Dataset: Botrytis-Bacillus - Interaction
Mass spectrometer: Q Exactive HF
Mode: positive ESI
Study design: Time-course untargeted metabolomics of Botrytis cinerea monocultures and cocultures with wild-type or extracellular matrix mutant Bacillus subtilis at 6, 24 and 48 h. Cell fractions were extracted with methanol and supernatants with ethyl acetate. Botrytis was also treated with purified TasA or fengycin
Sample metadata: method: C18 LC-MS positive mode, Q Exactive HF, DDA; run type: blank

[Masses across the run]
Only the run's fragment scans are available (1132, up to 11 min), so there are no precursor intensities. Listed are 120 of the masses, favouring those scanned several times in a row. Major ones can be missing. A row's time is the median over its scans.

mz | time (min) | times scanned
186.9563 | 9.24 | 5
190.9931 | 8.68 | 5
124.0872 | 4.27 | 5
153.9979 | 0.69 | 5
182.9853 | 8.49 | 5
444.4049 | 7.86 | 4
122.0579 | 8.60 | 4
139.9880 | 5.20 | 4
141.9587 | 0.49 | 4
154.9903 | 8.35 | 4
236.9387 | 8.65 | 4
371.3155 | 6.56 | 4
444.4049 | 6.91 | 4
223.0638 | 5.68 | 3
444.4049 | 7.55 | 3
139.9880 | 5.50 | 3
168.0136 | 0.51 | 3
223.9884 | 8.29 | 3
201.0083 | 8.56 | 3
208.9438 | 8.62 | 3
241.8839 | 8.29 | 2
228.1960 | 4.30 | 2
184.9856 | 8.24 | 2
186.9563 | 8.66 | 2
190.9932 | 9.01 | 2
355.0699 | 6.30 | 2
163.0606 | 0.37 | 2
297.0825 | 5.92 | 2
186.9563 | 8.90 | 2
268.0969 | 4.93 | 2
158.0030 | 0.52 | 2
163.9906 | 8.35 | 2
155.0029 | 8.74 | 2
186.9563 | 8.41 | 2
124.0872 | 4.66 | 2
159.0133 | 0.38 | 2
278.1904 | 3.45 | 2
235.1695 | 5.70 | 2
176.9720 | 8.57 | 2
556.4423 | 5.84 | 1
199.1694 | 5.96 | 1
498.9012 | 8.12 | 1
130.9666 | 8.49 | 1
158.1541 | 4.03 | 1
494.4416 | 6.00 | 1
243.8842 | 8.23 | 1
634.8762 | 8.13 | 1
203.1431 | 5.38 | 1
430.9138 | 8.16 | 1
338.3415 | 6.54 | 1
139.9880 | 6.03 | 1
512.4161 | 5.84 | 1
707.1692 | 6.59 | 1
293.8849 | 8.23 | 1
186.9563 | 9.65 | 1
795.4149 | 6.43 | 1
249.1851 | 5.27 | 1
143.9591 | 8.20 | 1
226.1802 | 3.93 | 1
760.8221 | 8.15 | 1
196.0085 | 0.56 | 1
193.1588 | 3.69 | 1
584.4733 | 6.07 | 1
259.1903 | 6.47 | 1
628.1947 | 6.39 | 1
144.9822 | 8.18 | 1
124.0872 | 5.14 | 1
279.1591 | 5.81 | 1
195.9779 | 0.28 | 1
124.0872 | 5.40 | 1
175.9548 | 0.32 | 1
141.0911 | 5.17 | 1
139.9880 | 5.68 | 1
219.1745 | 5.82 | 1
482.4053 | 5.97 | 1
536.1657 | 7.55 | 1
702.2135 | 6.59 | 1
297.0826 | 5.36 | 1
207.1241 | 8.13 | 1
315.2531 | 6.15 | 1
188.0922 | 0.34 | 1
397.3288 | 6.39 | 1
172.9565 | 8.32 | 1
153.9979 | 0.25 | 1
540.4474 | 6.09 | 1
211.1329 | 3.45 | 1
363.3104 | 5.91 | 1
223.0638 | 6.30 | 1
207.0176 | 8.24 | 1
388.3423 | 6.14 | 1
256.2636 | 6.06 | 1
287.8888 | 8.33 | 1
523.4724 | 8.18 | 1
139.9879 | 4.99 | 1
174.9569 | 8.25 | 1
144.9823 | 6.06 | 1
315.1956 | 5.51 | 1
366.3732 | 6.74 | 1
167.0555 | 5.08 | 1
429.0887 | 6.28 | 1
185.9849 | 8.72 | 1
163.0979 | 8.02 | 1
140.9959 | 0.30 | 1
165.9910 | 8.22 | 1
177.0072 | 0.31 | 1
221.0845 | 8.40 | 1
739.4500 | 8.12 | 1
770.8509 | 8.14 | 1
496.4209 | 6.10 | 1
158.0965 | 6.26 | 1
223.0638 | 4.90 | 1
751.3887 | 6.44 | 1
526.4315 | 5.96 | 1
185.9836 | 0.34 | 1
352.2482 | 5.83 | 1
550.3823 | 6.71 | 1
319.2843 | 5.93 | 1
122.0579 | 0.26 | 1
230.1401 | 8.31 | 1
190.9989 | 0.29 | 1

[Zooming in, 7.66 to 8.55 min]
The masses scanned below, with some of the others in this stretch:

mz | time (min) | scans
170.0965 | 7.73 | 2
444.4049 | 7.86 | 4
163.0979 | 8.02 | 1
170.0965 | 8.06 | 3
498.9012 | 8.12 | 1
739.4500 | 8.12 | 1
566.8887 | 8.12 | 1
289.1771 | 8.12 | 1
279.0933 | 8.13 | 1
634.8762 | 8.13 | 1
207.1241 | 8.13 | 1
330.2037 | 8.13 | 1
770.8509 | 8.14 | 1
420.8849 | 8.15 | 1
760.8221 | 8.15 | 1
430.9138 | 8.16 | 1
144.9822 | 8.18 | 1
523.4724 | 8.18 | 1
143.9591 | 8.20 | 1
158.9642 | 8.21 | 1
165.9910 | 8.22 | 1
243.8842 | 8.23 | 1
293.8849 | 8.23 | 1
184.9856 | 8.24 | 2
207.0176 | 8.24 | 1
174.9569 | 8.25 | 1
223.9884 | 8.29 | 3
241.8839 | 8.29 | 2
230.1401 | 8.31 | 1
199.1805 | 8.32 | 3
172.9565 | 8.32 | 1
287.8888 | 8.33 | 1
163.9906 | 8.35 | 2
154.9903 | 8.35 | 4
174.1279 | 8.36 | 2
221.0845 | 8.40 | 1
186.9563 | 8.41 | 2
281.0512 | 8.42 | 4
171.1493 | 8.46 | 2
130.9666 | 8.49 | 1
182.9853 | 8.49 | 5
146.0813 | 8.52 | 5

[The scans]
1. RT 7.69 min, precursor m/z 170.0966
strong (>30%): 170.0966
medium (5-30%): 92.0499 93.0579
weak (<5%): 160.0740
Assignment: Ion formula C12H12N+; adduct and structure open.
Annotated peaks:
- 92.0499: C6H6N+
- 93.0579: C6H7N+•
- 170.0966: C12H12N+ (precursor)

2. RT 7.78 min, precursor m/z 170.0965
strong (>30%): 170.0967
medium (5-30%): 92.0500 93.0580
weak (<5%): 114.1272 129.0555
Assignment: Ion formula C12H12N+; adduct and structure open. Class: Benzene and substituted derivatives.
Annotated peaks:
- 92.0500: C6H6N+
- 93.0580: C6H7N+•
- 170.0967: C12H12N+ (precursor)

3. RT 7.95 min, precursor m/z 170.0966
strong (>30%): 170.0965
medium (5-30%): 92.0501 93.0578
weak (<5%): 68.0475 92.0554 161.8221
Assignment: Ion formula C12H12N+; adduct and structure open.
Annotated peaks:
- 92.0501: C6H6N+
- 93.0578: C6H7N+•
- 170.0965: C12H12N+ (precursor)

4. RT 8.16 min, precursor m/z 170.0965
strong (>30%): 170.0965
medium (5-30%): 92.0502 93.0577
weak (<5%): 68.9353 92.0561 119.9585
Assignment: Ion formula C12H12N+; adduct and structure open. Class: Benzene and substituted derivatives.
Annotated peaks:
- 92.0502: C6H6N+
- 93.0577: C6H7N+•
- 170.0965: C12H12N+ (precursor)

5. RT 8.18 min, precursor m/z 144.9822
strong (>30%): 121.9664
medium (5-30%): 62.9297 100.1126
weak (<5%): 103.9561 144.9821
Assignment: Reads as inorganic or metal-containing ion.

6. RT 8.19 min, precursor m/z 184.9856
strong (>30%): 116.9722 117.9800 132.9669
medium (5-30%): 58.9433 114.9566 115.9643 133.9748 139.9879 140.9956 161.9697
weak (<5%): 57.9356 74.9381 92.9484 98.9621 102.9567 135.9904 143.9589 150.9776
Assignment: Reads as inorganic or metal-containing ion.

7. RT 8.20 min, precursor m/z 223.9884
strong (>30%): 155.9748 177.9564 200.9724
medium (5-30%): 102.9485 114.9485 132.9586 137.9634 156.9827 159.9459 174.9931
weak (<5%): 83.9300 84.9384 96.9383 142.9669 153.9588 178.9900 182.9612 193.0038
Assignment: Reads as inorganic or metal-containing ion.

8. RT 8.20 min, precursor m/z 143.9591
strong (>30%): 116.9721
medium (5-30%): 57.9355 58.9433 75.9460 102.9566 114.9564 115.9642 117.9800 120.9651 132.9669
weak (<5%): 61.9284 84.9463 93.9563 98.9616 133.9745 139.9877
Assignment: Reads as inorganic or metal-containing ion.

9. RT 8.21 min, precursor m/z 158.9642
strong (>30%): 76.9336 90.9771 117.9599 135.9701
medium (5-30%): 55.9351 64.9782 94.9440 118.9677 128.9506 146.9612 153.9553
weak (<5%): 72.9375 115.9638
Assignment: Reads as salt cluster ion.

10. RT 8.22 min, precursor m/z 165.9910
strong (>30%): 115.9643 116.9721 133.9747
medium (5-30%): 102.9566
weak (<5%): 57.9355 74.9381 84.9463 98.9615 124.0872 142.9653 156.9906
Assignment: Reads as inorganic or metal-containing ion.

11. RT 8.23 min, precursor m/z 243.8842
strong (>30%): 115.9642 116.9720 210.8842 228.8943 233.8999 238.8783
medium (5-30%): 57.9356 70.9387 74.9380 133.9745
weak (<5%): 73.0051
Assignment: Reads as inorganic or metal-containing ion.

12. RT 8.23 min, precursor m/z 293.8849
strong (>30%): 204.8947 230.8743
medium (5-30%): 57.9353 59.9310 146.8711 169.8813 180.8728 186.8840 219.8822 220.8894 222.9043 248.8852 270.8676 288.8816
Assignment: Reads as inorganic or metal-containing ion.

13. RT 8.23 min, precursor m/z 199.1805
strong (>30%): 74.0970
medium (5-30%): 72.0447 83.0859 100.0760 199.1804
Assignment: C11H23N2O+; most likely C11H22N2O as [M+H]+. No structure assigned. Class: Organic carbonic acids and derivatives.
Annotated peaks:
- 72.0447: C3H6NO+
- 74.0970: C4H12N+
- 83.0859: C6H11+
- 100.0760: C5H10NO+
- 199.1804: C11H23N2O+ (precursor)
Possible structures for C11H22N2O [M+H]+ (probability):
- 3-cyclohexyl-1,1-diethylurea, CCN(CC)C(=O)NC1CCCCC1, p=20%
- none of these, p=80%

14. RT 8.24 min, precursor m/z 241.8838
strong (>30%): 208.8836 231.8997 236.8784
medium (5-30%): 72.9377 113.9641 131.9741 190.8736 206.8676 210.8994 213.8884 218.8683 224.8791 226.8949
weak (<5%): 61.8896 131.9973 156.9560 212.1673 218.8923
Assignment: Reads as inorganic or metal-containing ion.

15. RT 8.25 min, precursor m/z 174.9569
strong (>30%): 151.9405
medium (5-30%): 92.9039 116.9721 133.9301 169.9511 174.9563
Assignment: Reads as inorganic or metal-containing ion.

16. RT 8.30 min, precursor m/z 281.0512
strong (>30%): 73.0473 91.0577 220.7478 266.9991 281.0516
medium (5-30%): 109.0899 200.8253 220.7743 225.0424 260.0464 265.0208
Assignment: Reads as siloxane background ion.

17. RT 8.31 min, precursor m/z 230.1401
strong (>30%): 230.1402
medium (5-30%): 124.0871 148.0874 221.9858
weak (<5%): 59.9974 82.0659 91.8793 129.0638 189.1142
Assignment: Ion formula C12H16N5+; adduct and structure open. Class: Diazines. A better scan would help confirm this.
Annotated peaks:
- 82.0659: C5H8N+
- 124.0871: C6H10N3+
- 148.0874: C8H10N3+
- 189.1142: C10H13N4+
- 230.1402: C12H16N5+ (precursor)

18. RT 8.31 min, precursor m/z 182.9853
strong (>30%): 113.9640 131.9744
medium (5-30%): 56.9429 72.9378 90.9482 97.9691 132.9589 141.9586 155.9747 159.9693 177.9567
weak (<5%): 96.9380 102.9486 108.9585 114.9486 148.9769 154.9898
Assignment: Reads as inorganic or metal-containing ion.

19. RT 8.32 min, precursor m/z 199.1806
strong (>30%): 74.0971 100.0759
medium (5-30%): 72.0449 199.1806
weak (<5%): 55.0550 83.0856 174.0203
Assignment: C11H23N2O+; most likely C11H22N2O as [M+H]+. No structure assigned. Class: Organic carbonic acids and derivatives.
Annotated peaks:
- 72.0449: C3H6NO+
- 74.0971: C4H12N+
- 100.0759: C5H10NO+
- 199.1806: C11H23N2O+ (precursor)
Possible structures for C11H22N2O [M+H]+ (probability):
- 3-cyclohexyl-1,1-diethylurea, CCN(CC)C(=O)NC1CCCCC1, p=20%
- none of these, p=80%

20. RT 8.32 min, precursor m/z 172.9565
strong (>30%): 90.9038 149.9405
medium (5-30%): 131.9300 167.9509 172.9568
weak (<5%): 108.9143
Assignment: Reads as inorganic or metal-containing ion.

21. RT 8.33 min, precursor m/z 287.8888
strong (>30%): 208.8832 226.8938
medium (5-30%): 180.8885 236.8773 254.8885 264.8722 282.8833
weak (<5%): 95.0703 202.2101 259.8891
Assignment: Reads as inorganic or metal-containing ion.

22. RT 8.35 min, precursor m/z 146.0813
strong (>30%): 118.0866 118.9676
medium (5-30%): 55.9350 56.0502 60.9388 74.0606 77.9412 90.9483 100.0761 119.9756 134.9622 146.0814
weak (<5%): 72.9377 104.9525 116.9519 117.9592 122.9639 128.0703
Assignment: Ion formula C6H12NO3+; adduct and structure open.
Annotated peaks:
- 56.0502: C3H6N+
- 74.0606: C3H8NO+
- 100.0761: C5H10NO+
- 118.0866: C5H12NO2+
- 128.0703: C6H10NO2+
- 146.0814: C6H12NO3+ (precursor)
Possible structures (probability):
- 4-(2-hydroxyethyl)morpholin-2-one, O=C1CN(CCO)CCO1 as [M+H]+, p=12%
- Bicine, O=C(O)CN(CCO)CCO as [M+H-H2O]+, p=10%
- none of these, p=78%

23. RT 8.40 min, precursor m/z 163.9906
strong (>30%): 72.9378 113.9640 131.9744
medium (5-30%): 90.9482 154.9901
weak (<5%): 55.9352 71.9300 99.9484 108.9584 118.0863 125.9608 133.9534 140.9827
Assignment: Reads as inorganic or metal-containing ion.

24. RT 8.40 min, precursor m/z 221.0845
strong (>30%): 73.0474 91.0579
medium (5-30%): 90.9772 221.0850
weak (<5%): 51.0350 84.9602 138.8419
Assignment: Reads as metal adduct ion. A better scan would help confirm this.

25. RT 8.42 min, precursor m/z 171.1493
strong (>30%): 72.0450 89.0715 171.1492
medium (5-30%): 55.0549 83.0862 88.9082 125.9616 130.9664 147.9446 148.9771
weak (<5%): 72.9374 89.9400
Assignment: C9H19N2O+; most likely C9H18N2O as [M+H]+. No structure assigned.
Annotated peaks:
- 55.0549: C4H7+
- 72.0450: C3H6NO+
- 83.0862: C6H11+
- 89.0715: C3H9N2O+
- 171.1492: C9H19N2O+ (precursor)
Possible structures for C9H18N2O [M+H]+ (probability):
- 3-Cyclohexyl-1,1-dimethylurea, CN(C)C(=O)NC1CCCCC1, p=28%
- none of these, p=72%

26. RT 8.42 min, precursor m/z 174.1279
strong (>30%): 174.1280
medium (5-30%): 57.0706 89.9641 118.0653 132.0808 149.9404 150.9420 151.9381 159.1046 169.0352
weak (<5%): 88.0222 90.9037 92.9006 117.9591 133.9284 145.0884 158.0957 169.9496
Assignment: Likely 2,2,4-Trimethyl-1,2-dihydroquinoline, CC1=CC(C)(C)Nc2ccccc21 (C12H15N, [M+H]+).

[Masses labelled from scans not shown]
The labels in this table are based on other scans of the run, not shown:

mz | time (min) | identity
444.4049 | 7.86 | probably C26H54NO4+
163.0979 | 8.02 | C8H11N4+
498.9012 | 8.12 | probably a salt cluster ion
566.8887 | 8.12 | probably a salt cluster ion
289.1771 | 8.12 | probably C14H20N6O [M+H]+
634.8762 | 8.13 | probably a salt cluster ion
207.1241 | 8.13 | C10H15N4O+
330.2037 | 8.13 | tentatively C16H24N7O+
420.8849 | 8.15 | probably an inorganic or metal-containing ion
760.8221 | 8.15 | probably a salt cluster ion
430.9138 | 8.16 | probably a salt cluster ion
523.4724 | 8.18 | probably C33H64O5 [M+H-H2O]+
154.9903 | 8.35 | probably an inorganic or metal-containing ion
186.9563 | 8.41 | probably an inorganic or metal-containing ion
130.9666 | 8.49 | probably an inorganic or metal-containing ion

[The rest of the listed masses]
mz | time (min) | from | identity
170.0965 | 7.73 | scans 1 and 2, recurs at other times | C12H12N+ (perhaps background, or a peak's tail)
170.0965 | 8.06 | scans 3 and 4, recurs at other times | C12H12N+ (perhaps background, or a peak's tail)
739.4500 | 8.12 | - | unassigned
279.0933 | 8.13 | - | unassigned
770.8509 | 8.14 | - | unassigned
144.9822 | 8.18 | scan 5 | probably an inorganic or metal-containing ion
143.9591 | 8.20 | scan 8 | probably an inorganic or metal-containing ion
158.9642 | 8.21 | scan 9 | probably a salt cluster ion
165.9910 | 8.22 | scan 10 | probably an inorganic or metal-containing ion
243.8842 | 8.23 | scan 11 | probably an inorganic or metal-containing ion
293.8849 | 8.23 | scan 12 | probably an inorganic or metal-containing ion
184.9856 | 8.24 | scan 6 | probably an inorganic or metal-containing ion
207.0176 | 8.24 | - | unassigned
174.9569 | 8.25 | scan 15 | probably an inorganic or metal-containing ion
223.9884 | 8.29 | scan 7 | probably an inorganic or metal-containing ion
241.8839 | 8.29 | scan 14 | probably an inorganic or metal-containing ion
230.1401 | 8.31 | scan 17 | probably C12H16N5+
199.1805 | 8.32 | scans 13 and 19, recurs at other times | probably C11H22N2O [M+H]+ (perhaps background, or a peak's tail)
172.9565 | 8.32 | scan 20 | probably an inorganic or metal-containing ion
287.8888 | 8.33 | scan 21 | probably an inorganic or metal-containing ion
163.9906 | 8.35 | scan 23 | probably an inorganic or metal-containing ion
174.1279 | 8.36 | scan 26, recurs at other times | likely 2,2,4-Trimethyl-1,2-dihydroquinoline, C12H15N [M+H]+, usually a lab contaminant (perhaps background, or a peak's tail)
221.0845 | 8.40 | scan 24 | probably a metal adduct ion
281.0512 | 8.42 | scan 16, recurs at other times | probably a siloxane background ion (perhaps background, or a peak's tail)
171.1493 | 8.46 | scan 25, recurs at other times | probably C9H18N2O [M+H]+ (perhaps background, or a peak's tail)
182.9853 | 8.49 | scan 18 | probably an inorganic or metal-containing ion
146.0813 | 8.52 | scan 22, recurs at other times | C6H12NO3+ (perhaps background, or a peak's tail)